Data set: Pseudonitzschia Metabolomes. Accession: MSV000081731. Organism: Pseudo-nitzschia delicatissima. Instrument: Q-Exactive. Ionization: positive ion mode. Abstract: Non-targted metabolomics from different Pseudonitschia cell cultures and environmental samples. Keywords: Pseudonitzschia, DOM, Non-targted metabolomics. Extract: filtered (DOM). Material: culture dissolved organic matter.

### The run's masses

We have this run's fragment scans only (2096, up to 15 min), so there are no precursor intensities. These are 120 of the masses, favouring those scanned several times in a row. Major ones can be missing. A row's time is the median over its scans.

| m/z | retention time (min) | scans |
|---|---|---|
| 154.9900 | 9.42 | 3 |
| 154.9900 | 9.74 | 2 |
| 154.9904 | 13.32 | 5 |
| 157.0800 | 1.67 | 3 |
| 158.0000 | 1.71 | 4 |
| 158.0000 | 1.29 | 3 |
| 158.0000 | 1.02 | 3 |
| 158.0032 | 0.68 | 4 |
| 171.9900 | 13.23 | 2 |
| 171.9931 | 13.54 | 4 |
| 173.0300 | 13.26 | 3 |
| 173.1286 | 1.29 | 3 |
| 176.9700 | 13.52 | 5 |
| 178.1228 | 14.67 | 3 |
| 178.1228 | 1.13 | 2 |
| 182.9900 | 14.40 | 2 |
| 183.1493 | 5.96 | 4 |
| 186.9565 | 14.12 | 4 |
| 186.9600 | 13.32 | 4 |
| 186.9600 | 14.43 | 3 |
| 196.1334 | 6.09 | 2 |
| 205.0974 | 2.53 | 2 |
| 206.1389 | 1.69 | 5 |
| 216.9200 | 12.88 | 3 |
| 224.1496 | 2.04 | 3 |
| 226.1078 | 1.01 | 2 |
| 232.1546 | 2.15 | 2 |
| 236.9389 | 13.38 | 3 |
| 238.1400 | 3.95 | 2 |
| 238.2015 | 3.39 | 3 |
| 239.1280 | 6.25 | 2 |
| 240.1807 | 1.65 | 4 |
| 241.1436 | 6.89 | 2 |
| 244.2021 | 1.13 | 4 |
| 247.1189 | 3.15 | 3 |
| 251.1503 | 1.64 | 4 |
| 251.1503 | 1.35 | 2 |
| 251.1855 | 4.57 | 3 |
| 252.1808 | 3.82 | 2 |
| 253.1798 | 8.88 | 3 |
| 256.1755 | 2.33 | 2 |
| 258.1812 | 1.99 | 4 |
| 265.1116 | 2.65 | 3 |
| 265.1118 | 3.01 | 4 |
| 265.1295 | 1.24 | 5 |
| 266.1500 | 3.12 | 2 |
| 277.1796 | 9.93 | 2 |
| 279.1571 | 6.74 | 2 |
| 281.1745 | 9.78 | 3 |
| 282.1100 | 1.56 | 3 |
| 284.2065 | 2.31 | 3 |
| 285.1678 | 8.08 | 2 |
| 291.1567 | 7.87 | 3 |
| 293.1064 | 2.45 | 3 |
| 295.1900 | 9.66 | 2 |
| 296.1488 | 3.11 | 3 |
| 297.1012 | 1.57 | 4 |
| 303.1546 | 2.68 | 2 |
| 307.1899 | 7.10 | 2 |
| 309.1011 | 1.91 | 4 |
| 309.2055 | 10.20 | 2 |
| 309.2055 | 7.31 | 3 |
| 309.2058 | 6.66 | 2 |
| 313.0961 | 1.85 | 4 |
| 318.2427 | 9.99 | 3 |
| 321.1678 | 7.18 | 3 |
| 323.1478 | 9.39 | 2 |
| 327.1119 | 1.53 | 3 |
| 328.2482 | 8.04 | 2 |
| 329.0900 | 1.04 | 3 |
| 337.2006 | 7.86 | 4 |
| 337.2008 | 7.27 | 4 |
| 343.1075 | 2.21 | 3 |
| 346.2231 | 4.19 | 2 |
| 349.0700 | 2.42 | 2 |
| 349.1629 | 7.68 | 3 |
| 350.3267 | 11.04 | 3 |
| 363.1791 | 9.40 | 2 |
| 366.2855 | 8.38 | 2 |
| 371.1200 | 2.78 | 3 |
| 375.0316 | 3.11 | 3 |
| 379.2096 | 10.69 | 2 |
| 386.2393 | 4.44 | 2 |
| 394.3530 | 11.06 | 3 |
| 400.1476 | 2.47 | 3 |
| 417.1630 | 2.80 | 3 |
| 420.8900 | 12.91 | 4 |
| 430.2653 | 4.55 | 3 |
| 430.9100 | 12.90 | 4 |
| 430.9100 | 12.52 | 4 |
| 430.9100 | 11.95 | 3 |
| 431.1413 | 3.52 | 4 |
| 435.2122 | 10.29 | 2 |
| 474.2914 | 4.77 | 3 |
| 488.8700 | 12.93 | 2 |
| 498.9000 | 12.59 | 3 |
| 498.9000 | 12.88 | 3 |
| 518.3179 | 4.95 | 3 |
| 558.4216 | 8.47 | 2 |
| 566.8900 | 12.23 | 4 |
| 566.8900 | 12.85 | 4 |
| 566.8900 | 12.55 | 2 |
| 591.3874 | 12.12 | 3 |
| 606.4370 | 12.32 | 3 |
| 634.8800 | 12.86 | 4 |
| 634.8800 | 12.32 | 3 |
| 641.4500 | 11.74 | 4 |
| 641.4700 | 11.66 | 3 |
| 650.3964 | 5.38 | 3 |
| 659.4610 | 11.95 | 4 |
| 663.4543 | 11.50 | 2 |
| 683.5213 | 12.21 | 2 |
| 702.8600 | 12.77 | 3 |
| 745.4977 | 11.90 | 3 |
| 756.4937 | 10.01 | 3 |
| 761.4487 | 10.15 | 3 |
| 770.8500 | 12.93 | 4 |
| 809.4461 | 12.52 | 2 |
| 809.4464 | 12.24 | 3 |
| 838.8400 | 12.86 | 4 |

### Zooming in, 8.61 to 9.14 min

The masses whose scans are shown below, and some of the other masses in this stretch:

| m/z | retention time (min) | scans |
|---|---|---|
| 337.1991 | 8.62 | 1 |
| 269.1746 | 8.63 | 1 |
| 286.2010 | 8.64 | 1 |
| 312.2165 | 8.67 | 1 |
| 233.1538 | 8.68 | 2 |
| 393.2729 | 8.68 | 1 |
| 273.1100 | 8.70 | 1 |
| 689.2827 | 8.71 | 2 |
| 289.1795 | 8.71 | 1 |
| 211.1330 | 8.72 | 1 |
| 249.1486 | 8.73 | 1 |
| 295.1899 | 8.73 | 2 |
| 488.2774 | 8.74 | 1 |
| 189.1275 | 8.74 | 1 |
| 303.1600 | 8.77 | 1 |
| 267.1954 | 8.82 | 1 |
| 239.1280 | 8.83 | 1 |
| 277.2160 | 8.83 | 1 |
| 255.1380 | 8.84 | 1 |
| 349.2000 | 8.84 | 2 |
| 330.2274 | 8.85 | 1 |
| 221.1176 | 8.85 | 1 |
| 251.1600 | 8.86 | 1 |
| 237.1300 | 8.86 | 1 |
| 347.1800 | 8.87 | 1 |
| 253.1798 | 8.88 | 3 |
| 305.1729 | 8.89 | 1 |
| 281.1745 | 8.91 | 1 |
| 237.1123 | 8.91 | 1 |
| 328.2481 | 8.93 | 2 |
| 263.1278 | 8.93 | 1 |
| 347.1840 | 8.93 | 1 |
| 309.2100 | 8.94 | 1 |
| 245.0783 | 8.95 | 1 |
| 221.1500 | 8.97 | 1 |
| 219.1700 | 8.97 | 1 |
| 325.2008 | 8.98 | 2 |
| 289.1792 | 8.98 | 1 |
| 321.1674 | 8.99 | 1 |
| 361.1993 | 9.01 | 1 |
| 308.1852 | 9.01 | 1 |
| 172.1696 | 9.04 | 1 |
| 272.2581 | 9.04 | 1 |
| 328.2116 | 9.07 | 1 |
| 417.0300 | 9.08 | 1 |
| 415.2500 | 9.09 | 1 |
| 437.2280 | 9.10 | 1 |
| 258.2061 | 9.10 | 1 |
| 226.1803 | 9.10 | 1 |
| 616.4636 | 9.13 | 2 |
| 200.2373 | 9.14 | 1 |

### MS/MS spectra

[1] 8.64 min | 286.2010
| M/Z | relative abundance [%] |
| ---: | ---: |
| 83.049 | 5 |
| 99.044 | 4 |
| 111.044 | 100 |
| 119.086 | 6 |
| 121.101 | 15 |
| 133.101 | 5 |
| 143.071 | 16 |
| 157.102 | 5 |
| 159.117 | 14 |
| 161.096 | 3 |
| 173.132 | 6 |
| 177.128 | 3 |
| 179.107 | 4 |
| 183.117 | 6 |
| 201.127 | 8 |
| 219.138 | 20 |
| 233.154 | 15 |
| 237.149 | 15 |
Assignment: Composition C15H28NO4+; not identified further. Confidence 1.00.
Annotated peaks:
  m/z 237.149 C14H21O3+
  m/z 233.154 C15H21O2+
  m/z 219.138 C14H19O2+
  m/z 201.127 C14H17O+
  m/z 183.117 C14H15+
  m/z 173.132 C13H17+
  m/z 159.117 C12H15+
  m/z 157.102 C12H13+
  m/z 143.071 C7H11O3+
  m/z 133.101 C10H13+
  m/z 121.101 C9H13+
  m/z 119.086 C9H11+
  m/z 111.044 C6H7O2+
  m/z 83.049 C5H7O+

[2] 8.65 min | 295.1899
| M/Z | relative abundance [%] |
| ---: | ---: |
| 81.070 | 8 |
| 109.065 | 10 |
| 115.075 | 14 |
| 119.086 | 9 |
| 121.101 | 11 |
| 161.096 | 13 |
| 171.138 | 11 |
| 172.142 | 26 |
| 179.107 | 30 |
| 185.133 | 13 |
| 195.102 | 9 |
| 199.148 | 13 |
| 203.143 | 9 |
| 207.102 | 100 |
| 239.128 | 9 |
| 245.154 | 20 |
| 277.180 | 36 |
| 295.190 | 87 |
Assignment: Tentative composition C17H27O4+. Confidence 0.65.
Annotated peaks:
  m/z 295.190 C17H27O4+ (precursor)
  m/z 277.180 C17H25O3+
  m/z 245.154 C16H21O2+
  m/z 239.128 C13H19O4+
  m/z 207.102 C12H15O3+
  m/z 203.143 C14H19O+
  m/z 199.148 C15H19+
  m/z 195.102 C11H15O3+
  m/z 185.133 C14H17+
  m/z 179.107 C11H15O2+
  m/z 171.138 C10H19O2+
  m/z 161.096 C11H13O+
  m/z 121.101 C9H13+
  m/z 119.086 C9H11+
  m/z 115.075 C6H11O2+
  m/z 109.065 C7H9O+
  m/z 81.070 C6H9+

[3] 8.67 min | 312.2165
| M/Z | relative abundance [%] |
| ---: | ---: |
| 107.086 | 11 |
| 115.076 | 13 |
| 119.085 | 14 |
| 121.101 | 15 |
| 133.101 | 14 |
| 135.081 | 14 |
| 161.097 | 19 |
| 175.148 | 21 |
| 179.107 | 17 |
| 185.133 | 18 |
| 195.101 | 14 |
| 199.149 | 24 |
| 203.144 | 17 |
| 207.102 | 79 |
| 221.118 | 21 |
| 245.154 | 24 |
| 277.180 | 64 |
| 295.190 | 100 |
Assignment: C17H30NO4+; most likely C17H26O4 as [M+NH4]+. No structure assigned. Confidence 0.94.
Annotated peaks:
  m/z 295.190 C17H27O4+
  m/z 277.180 C17H25O3+
  m/z 245.154 C16H21O2+
  m/z 203.144 C14H19O+
  m/z 199.149 C15H19+
  m/z 195.101 C11H15O3+
  m/z 185.133 C14H17+
  m/z 179.107 C11H15O2+
  m/z 175.148 C13H19+
  m/z 161.097 C11H13O+
  m/z 135.081 C9H11O+
  m/z 133.101 C10H13+
  m/z 121.101 C9H13+
  m/z 119.085 C9H11+
  m/z 115.076 C6H11O2+
  m/z 107.086 C8H11+

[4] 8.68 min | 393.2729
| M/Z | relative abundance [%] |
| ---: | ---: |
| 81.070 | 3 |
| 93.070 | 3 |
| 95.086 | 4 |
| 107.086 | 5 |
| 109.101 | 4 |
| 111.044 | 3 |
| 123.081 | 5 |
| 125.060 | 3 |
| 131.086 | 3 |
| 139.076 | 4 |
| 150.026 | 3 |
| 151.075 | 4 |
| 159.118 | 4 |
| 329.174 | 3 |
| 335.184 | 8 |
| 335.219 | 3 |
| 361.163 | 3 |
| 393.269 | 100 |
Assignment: Small ions: 159.118 C12H15+, 139.076 C8H11O2+, 131.086 C10H11+, 125.060 C7H9O2+, 123.081 C8H11O+, 111.044 C6H7O2+, 109.101 C8H13+, 107.086 C8H11+, 95.086 C7H11+, 93.070 C7H9+, 81.070 C6H9+. No confident formula. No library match.

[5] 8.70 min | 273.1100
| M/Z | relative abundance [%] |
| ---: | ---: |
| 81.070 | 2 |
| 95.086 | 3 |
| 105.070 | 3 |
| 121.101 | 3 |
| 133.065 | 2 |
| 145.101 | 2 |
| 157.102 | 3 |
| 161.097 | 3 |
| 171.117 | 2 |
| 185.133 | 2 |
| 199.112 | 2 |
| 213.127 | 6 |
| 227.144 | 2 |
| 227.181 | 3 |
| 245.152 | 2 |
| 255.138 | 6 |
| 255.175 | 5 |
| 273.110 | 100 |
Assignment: C14H18NaO4+; most likely C14H18O4 as [M+Na]+. No structure assigned. Confidence 0.80.
Annotated peaks:
  m/z 273.110 C14H18NaO4+ (precursor)
  m/z 199.112 C14H15O+
  m/z 171.117 C13H15+
  m/z 161.097 C11H13O+
  m/z 157.102 C12H13+
  m/z 145.101 C11H13+
  m/z 133.065 C9H9O+
  m/z 121.101 C9H13+
  m/z 105.070 C8H9+
  m/z 95.086 C7H11+
  m/z 81.070 C6H9+

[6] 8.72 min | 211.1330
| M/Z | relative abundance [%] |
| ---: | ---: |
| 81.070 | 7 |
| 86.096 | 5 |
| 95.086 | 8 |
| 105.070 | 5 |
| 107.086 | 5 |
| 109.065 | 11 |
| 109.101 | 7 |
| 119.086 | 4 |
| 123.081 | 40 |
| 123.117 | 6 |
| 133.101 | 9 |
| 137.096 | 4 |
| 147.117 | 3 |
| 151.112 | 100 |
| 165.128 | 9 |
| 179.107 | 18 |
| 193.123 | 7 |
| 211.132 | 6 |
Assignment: C12H19O3+; most likely C12H18O3 as [M+H]+. No structure assigned. Confidence 0.89.
Candidates for C12H18O3 [M+H]+, with the chance of each:
  Jasmonic acid, CCC=CCC1C(=O)CCC1CC(=O)O: 0.18
  CCCc1oc(CCC(=O)O)c(C)c1C (in silico): 0.09
  something else: 0.73
Annotated peaks:
  m/z 211.132 C12H19O3+ (precursor)
  m/z 193.123 C12H17O2+
  m/z 179.107 C11H15O2+
  m/z 165.128 C11H17O+
  m/z 151.112 C10H15O+
  m/z 133.101 C10H13+
  m/z 123.117 C9H15+
  m/z 123.081 C8H11O+
  m/z 109.101 C8H13+
  m/z 109.065 C7H9O+
  m/z 107.086 C8H11+
  m/z 105.070 C8H9+
  m/z 95.086 C7H11+
  m/z 81.070 C6H9+

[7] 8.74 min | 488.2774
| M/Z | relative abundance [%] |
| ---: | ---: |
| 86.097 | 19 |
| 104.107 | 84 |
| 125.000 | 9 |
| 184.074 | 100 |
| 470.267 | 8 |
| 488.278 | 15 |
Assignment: Fragments are those of a lysophosphatidylcholine. Mass fits LPC 16:4, C24H42NO7P, as [M+H]+. Double-bond position and branching are not determined.
Annotated peaks:
  m/z 488.278 C24H43NO7P+ (precursor)
  m/z 470.267 C24H41NO6P+
  m/z 184.074 C5H15NO4P+
  m/z 125.000 C2H6O4P+
  m/z 104.107 C5H14NO+
  m/z 86.097 C5H12N+

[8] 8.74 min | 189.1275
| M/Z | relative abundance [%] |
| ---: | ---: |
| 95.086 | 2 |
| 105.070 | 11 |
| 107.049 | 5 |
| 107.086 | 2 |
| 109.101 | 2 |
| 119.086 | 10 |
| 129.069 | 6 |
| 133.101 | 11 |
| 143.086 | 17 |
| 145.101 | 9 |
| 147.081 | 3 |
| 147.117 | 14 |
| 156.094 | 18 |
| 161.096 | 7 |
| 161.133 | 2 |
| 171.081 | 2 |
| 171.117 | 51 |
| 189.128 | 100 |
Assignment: Composition C13H17O+; not identified further. Confidence 1.00.
Annotated peaks:
  m/z 189.128 C13H17O+ (precursor)
  m/z 171.117 C13H15+
  m/z 161.096 C11H13O+
  m/z 156.094 C12H12+•
  m/z 147.117 C11H15+
  m/z 147.081 C10H11O+
  m/z 145.101 C11H13+
  m/z 143.086 C11H11+
  m/z 133.101 C10H13+
  m/z 129.069 C10H9+
  m/z 119.086 C9H11+
  m/z 107.049 C7H7O+
  m/z 105.070 C8H9+

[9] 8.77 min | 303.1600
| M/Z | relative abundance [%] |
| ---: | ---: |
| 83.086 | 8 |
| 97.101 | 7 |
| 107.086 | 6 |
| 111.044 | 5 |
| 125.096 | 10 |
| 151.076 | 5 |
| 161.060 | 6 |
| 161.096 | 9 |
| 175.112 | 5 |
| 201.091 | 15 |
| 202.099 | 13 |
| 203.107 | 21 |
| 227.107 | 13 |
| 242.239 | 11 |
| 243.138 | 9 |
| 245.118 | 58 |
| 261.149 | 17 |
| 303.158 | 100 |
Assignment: Composition C18H23O4+; not identified further. Confidence 1.00.
Annotated peaks:
  m/z 303.158 C18H23O4+ (precursor)
  m/z 261.149 C16H21O3+
  m/z 245.118 C15H17O3+
  m/z 243.138 C16H19O2+
  m/z 227.107 C15H15O2+
  m/z 203.107 C13H15O2+
  m/z 202.099 C13H14O2+•
  m/z 201.091 C13H13O2+
  m/z 175.112 C12H15O+
  m/z 161.096 C11H13O+
  m/z 161.060 C10H9O2+
  m/z 151.076 C9H11O2+
  m/z 125.096 C8H13O+
  m/z 111.044 C6H7O2+
  m/z 107.086 C8H11+
  m/z 97.101 C7H13+
  m/z 83.086 C6H11+

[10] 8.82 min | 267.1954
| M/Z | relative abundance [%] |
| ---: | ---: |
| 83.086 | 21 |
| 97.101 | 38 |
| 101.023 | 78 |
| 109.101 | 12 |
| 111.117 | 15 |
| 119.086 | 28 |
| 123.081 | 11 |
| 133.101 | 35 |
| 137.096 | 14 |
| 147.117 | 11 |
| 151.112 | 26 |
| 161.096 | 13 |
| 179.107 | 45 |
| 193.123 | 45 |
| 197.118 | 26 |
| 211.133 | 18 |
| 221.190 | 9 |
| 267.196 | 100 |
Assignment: Composition C16H27O3+; not identified further. Confidence 1.00.
Annotated peaks:
  m/z 267.196 C16H27O3+ (precursor)
  m/z 221.190 C15H25O+
  m/z 211.133 C12H19O3+
  m/z 197.118 C11H17O3+
  m/z 193.123 C12H17O2+
  m/z 179.107 C11H15O2+
  m/z 151.112 C10H15O+
  m/z 147.117 C11H15+
  m/z 137.096 C9H13O+
  m/z 133.101 C10H13+
  m/z 123.081 C8H11O+
  m/z 119.086 C9H11+
  m/z 111.117 C8H15+
  m/z 109.101 C8H13+
  m/z 101.023 C4H5O3+
  m/z 97.101 C7H13+
  m/z 83.086 C6H11+

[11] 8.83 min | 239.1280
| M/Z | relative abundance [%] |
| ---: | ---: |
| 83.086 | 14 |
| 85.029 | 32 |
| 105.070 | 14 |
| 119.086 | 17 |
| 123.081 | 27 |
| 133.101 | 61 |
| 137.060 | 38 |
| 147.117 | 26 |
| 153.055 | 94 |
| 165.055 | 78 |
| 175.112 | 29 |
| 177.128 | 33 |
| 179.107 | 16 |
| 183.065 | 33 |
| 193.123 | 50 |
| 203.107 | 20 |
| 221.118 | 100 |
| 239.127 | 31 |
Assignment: Composition C13H19O4+; not identified further. Confidence 0.99.
Annotated peaks:
  m/z 239.127 C13H19O4+ (precursor)
  m/z 221.118 C13H17O3+
  m/z 203.107 C13H15O2+
  m/z 193.123 C12H17O2+
  m/z 183.065 C9H11O4+
  m/z 179.107 C11H15O2+
  m/z 177.128 C12H17O+
  m/z 175.112 C12H15O+
  m/z 165.055 C9H9O3+
  m/z 153.055 C8H9O3+
  m/z 147.117 C11H15+
  m/z 137.060 C8H9O2+
  m/z 133.101 C10H13+
  m/z 123.081 C8H11O+
  m/z 119.086 C9H11+
  m/z 105.070 C8H9+
  m/z 85.029 C4H5O2+
  m/z 83.086 C6H11+

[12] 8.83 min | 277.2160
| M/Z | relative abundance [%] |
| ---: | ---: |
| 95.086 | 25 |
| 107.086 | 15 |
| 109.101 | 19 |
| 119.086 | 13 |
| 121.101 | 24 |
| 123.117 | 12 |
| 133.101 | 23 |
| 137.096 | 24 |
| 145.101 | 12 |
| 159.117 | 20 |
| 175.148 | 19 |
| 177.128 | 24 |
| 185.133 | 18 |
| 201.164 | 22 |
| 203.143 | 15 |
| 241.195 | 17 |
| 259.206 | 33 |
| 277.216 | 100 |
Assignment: Composition C18H29O2+; not identified further. Confidence 1.00.
Annotated peaks:
  m/z 277.216 C18H29O2+ (precursor)
  m/z 259.206 C18H27O+
  m/z 241.195 C18H25+
  m/z 203.143 C14H19O+
  m/z 201.164 C15H21+
  m/z 177.128 C12H17O+
  m/z 175.148 C13H19+
  m/z 159.117 C12H15+
  m/z 145.101 C11H13+
  m/z 137.096 C9H13O+
  m/z 133.101 C10H13+
  m/z 123.117 C9H15+
  m/z 121.101 C9H13+
  m/z 119.086 C9H11+
  m/z 109.101 C8H13+
  m/z 107.086 C8H11+
  m/z 95.086 C7H11+

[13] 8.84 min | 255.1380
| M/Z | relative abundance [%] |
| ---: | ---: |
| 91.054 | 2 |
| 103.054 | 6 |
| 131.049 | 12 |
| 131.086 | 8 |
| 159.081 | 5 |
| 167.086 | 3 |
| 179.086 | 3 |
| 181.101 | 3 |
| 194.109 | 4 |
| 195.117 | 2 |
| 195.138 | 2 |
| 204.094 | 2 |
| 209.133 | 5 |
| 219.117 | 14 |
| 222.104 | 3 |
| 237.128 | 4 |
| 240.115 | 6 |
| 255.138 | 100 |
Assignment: Composition C17H19O2+; not identified further. Confidence 1.00.
Annotated peaks:
  m/z 255.138 C17H19O2+ (precursor)
  m/z 240.115 C16H16O2+•
  m/z 237.128 C17H17O+
  m/z 222.104 C16H14O+•
  m/z 219.117 C17H15+
  m/z 209.133 C16H17+
  m/z 204.094 C16H12+•
  m/z 195.117 C15H15+
  m/z 194.109 C15H14+•
  m/z 181.101 C14H13+
  m/z 179.086 C14H11+
  m/z 167.086 C13H11+
  m/z 159.081 C11H11O+
  m/z 131.086 C10H11+
  m/z 131.049 C9H7O+
  m/z 103.054 C8H7+
  m/z 91.054 C7H7+

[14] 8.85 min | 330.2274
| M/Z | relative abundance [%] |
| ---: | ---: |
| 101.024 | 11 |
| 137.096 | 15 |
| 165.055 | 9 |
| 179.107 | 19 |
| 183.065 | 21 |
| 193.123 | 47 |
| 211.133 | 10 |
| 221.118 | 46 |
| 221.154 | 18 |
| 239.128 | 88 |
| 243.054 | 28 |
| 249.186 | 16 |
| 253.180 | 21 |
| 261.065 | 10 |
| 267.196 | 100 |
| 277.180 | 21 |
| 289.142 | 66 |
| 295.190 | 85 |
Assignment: C17H32NO5+; most likely C17H28O5 as [M+NH4]+. No structure assigned. Confidence 0.92.
Annotated peaks:
  m/z 295.190 C17H27O4+
  m/z 277.180 C17H25O3+
  m/z 267.196 C16H27O3+
  m/z 253.180 C15H25O3+
  m/z 249.186 C16H25O2+
  m/z 221.154 C14H21O2+
  m/z 211.133 C12H19O3+
  m/z 179.107 C11H15O2+
  m/z 165.055 C9H9O3+
  m/z 137.096 C9H13O+
  m/z 101.024 C4H5O3+

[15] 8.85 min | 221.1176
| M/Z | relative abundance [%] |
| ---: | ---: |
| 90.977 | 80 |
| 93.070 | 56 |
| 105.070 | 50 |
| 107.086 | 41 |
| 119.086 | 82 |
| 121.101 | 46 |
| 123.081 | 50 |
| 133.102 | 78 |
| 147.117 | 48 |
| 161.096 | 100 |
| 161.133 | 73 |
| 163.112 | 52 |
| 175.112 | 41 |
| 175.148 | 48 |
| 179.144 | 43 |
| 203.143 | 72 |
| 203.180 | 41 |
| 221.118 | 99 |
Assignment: Composition C13H17O3+; not identified further. Confidence 0.99.
Annotated peaks:
  m/z 221.118 C13H17O3+ (precursor)
  m/z 175.112 C12H15O+
  m/z 163.112 C11H15O+
  m/z 161.096 C11H13O+
  m/z 147.117 C11H15+
  m/z 133.102 C10H13+
  m/z 123.081 C8H11O+
  m/z 121.101 C9H13+
  m/z 119.086 C9H11+
  m/z 107.086 C8H11+
  m/z 105.070 C8H9+
  m/z 93.070 C7H9+

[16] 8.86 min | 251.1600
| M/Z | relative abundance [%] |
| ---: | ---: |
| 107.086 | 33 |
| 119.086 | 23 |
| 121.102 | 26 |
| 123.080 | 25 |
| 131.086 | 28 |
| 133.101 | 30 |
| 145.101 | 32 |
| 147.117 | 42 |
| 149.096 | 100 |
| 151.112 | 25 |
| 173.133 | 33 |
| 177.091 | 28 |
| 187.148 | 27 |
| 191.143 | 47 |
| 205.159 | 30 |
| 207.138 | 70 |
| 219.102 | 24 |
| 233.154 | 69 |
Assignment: Small ions: 119.086 C9H11+. No confident formula. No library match.

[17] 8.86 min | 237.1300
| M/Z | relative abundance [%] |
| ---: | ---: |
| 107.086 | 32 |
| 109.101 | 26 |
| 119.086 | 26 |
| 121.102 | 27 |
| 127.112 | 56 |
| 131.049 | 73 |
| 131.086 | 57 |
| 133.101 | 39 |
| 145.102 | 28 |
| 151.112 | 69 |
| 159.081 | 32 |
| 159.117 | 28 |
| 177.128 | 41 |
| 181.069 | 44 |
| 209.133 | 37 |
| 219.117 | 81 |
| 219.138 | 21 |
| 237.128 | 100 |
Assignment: Small ions: 159.117 C12H15+, 151.112 C10H15O+, 145.102 C11H13+, 133.101 C10H13+, 131.086 C10H11+, 127.112 C8H15O+, 121.102 C9H13+, 119.086 C9H11+, 109.101 C8H13+, 107.086 C8H11+. No confident formula. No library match.

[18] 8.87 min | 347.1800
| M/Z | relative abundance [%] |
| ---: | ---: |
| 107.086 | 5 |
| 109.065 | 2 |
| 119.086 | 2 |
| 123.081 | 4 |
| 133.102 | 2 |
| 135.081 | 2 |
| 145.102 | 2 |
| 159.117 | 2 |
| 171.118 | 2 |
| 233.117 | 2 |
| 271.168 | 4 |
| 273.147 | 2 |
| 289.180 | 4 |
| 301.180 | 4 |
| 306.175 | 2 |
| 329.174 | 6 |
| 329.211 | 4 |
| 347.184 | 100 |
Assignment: Small ions: 171.118 C13H15+, 159.117 C12H15+, 145.102 C11H13+, 135.081 C9H11O+, 133.102 C10H13+, 123.081 C8H11O+, 119.086 C9H11+, 109.065 C7H9O+, 107.086 C8H11+. No confident formula. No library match.

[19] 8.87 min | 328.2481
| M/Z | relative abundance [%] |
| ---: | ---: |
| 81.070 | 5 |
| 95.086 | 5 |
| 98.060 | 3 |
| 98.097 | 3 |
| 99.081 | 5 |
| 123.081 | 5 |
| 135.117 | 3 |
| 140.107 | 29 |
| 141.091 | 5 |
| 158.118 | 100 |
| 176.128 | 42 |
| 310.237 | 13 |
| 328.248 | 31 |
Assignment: [M+H]+ of C18H33NO4; probably CC(C)CC1NC(=O)CCCCCCCC(C)OC(=O)CC1O or a near isomer. Confidence 0.77.
Candidates for C18H33NO4 [M+H]+, with the chance of each:
  CC(C)CC1NC(=O)CCCCCCCC(C)OC(=O)CC1O: 0.32
  something else: 0.68
Annotated peaks:
  m/z 328.248 C18H34NO4+ (precursor)
  m/z 310.237 C18H32NO3+
  m/z 176.128 C8H18NO3+
  m/z 158.118 C8H16NO2+
  m/z 141.091 C8H13O2+
  m/z 140.107 C8H14NO+
  m/z 123.081 C8H11O+
  m/z 99.081 C6H11O+
  m/z 95.086 C7H11+
  m/z 81.070 C6H9+

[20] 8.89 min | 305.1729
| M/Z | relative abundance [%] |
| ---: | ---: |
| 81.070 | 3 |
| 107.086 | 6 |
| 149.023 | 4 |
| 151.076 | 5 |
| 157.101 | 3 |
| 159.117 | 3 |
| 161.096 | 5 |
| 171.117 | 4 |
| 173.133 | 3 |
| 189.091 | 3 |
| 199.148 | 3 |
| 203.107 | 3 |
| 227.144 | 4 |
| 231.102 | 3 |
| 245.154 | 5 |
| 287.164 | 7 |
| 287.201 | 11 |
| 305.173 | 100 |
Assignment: Small ions: 107.086 C8H11+, 81.070 C6H9+. No confident formula. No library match.

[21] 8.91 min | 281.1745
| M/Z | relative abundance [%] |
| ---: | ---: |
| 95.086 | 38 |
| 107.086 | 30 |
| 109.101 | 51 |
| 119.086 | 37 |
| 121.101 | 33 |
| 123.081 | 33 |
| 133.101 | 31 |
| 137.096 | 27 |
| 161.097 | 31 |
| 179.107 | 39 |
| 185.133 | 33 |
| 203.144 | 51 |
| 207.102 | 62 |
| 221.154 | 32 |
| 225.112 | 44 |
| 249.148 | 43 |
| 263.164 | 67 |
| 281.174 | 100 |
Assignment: Composition C16H25O4+; not identified further. Confidence 1.00.
Annotated peaks:
  m/z 281.174 C16H25O4+ (precursor)
  m/z 263.164 C16H23O3+
  m/z 249.148 C15H21O3+
  m/z 225.112 C12H17O4+
  m/z 221.154 C14H21O2+
  m/z 207.102 C12H15O3+
  m/z 203.144 C14H19O+
  m/z 185.133 C14H17+
  m/z 179.107 C11H15O2+
  m/z 161.097 C11H13O+
  m/z 137.096 C9H13O+
  m/z 133.101 C10H13+
  m/z 123.081 C8H11O+
  m/z 121.101 C9H13+
  m/z 119.086 C9H11+
  m/z 109.101 C8H13+
  m/z 107.086 C8H11+
  m/z 95.086 C7H11+

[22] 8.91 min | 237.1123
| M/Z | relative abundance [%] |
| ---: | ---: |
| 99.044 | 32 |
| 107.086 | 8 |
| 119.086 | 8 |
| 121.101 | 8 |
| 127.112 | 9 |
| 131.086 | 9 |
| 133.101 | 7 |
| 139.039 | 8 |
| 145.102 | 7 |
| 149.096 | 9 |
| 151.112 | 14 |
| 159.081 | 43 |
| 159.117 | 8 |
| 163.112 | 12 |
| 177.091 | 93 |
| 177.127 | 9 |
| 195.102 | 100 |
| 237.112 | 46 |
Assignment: C13H17O4+; most likely C13H16O4 as [M+H]+. No structure assigned. Confidence 0.83.
Annotated peaks:
  m/z 237.112 C13H17O4+ (precursor)
  m/z 195.102 C11H15O3+
  m/z 177.091 C11H13O2+
  m/z 163.112 C11H15O+
  m/z 159.117 C12H15+
  m/z 159.081 C11H11O+
  m/z 151.112 C10H15O+
  m/z 149.096 C10H13O+
  m/z 145.102 C11H13+
  m/z 139.039 C7H7O3+
  m/z 133.101 C10H13+
  m/z 131.086 C10H11+
  m/z 121.101 C9H13+
  m/z 119.086 C9H11+
  m/z 107.086 C8H11+
  m/z 99.044 C5H7O2+

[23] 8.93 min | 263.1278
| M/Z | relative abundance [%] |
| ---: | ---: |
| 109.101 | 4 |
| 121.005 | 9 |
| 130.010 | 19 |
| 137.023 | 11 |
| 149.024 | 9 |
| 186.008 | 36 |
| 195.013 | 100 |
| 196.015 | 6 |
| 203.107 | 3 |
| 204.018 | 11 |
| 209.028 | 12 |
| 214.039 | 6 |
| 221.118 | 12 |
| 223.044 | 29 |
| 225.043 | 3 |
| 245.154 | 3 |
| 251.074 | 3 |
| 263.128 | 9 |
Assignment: Tentative composition C15H19O4+. Possibly formed in the source. Much of the strong signal is not assigned to this ion.

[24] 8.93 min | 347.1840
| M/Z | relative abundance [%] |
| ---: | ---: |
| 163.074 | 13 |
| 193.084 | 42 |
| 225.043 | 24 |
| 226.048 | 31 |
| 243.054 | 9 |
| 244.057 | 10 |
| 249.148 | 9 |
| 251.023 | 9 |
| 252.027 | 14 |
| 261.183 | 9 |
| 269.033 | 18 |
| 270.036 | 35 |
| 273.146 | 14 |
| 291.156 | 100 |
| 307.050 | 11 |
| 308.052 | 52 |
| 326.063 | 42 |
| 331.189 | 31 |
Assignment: Composition C18H28NaO5+; not identified further. This ion alone may not settle the call. Much of the strong signal is not assigned to this ion.

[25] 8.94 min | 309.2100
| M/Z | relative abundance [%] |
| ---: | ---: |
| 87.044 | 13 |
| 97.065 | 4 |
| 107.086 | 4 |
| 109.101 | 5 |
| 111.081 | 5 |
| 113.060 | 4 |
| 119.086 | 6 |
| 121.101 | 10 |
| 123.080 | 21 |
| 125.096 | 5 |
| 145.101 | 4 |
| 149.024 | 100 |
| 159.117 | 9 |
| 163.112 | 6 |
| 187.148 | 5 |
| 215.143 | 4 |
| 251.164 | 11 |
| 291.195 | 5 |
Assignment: Small ions: 159.117 C12H15+, 121.101 C9H13+, 119.086 C9H11+, 87.044 C4H7O2+. No confident formula. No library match.

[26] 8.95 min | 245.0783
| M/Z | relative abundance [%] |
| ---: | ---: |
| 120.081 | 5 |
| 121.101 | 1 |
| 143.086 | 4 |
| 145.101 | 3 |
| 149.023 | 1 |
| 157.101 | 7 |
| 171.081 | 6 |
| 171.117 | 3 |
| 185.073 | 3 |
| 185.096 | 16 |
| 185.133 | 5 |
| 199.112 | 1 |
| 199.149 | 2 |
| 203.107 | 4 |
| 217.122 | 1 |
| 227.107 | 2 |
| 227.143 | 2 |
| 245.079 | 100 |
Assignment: Small ions: 145.101 C11H13+, 143.086 C11H11+, 121.101 C9H13+. No confident formula. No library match.

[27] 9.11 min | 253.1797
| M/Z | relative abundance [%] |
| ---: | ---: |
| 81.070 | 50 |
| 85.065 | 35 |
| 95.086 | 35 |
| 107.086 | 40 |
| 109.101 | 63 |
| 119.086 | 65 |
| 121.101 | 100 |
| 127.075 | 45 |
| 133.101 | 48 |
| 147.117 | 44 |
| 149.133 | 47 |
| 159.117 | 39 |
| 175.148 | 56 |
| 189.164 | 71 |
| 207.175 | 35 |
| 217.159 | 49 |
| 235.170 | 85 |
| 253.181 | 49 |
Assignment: C15H25O3+; most likely C15H24O3 as [M+H]+. No structure assigned. Confidence 0.93.
Annotated peaks:
  m/z 253.181 C15H25O3+ (precursor)
  m/z 235.170 C15H23O2+
  m/z 217.159 C15H21O+
  m/z 207.175 C14H23O+
  m/z 189.164 C14H21+
  m/z 175.148 C13H19+
  m/z 159.117 C12H15+
  m/z 149.133 C11H17+
  m/z 147.117 C11H15+
  m/z 133.101 C10H13+
  m/z 127.075 C7H11O2+
  m/z 121.101 C9H13+
  m/z 119.086 C9H11+
  m/z 109.101 C8H13+
  m/z 107.086 C8H11+
  m/z 95.086 C7H11+
  m/z 85.065 C5H9O+
  m/z 81.070 C6H9+

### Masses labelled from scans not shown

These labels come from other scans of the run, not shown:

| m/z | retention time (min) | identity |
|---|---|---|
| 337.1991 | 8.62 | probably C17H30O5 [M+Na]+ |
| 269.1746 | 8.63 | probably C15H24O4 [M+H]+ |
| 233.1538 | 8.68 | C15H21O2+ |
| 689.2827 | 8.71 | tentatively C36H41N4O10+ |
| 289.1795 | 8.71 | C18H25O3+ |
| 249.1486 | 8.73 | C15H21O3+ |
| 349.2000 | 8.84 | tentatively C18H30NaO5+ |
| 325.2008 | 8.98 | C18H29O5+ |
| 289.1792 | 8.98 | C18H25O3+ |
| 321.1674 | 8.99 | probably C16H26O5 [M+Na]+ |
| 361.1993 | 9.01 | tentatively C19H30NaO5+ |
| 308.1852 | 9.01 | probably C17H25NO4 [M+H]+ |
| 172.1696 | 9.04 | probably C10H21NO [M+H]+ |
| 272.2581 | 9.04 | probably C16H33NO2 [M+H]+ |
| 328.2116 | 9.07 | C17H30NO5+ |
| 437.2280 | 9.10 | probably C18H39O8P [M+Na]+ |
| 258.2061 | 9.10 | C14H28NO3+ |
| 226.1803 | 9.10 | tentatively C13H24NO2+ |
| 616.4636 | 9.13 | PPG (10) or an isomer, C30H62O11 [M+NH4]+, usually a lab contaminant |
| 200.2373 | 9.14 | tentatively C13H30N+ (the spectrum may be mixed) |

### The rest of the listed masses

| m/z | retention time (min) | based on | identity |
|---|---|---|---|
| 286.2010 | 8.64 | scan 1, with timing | probably [M+NH4]+ of the molecule that gives 269.1746 (C15H24O4) |
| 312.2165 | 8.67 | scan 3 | probably C17H26O4 [M+NH4]+ |
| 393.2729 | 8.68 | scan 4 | unknown |
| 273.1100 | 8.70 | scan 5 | probably C14H18O4 [M+Na]+ |
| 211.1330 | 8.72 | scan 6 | probably C12H18O3 [M+H]+ |
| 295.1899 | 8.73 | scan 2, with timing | probably [M+H]+ of the molecule that gives 312.2165 (C17H26O4) |
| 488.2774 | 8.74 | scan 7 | LPC 16:4, C24H42NO7P [M+H]+ |
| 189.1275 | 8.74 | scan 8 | C13H17O+ |
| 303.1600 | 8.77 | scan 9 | C18H23O4+ |
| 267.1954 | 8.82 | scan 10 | C16H27O3+ |
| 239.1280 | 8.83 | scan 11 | C13H19O4+ |
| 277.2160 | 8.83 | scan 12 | C18H29O2+ |
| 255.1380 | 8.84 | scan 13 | C17H19O2+ |
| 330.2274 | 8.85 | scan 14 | probably C17H28O5 [M+NH4]+ |
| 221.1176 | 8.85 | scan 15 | C13H17O3+ |
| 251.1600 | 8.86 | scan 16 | unknown |
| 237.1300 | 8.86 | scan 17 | unknown |
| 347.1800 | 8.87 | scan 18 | unknown |
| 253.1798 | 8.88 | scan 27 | probably C15H24O3 [M+H]+ |
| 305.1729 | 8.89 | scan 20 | unknown |
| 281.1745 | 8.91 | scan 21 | C16H25O4+ |
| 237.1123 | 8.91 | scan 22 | probably C13H16O4 [M+H]+ |
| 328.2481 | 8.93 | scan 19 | likely CC(C)CC1NC(=O)CCCCCCCC(C)OC(=O)CC1O or an isomer, C18H33NO4 [M+H]+ |
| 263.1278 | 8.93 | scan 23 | tentatively C15H19O4+ (the spectrum may be mixed) |
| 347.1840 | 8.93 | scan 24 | probably C18H28NaO5+ (the spectrum may be mixed) |
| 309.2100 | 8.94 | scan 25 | unknown |
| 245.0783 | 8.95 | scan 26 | unknown |
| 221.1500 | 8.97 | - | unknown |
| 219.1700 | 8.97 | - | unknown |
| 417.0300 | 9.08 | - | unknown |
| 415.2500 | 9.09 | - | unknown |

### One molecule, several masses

- At 8.63 min, 2 masses probably come from one molecule, C15H24O4: 269.1746 [M+H]+ and 286.2010 [M+NH4]+.
- At 8.67 min, 2 masses probably come from one molecule, C17H26O4: 312.2165 [M+NH4]+ and 295.1899 [M+H]+.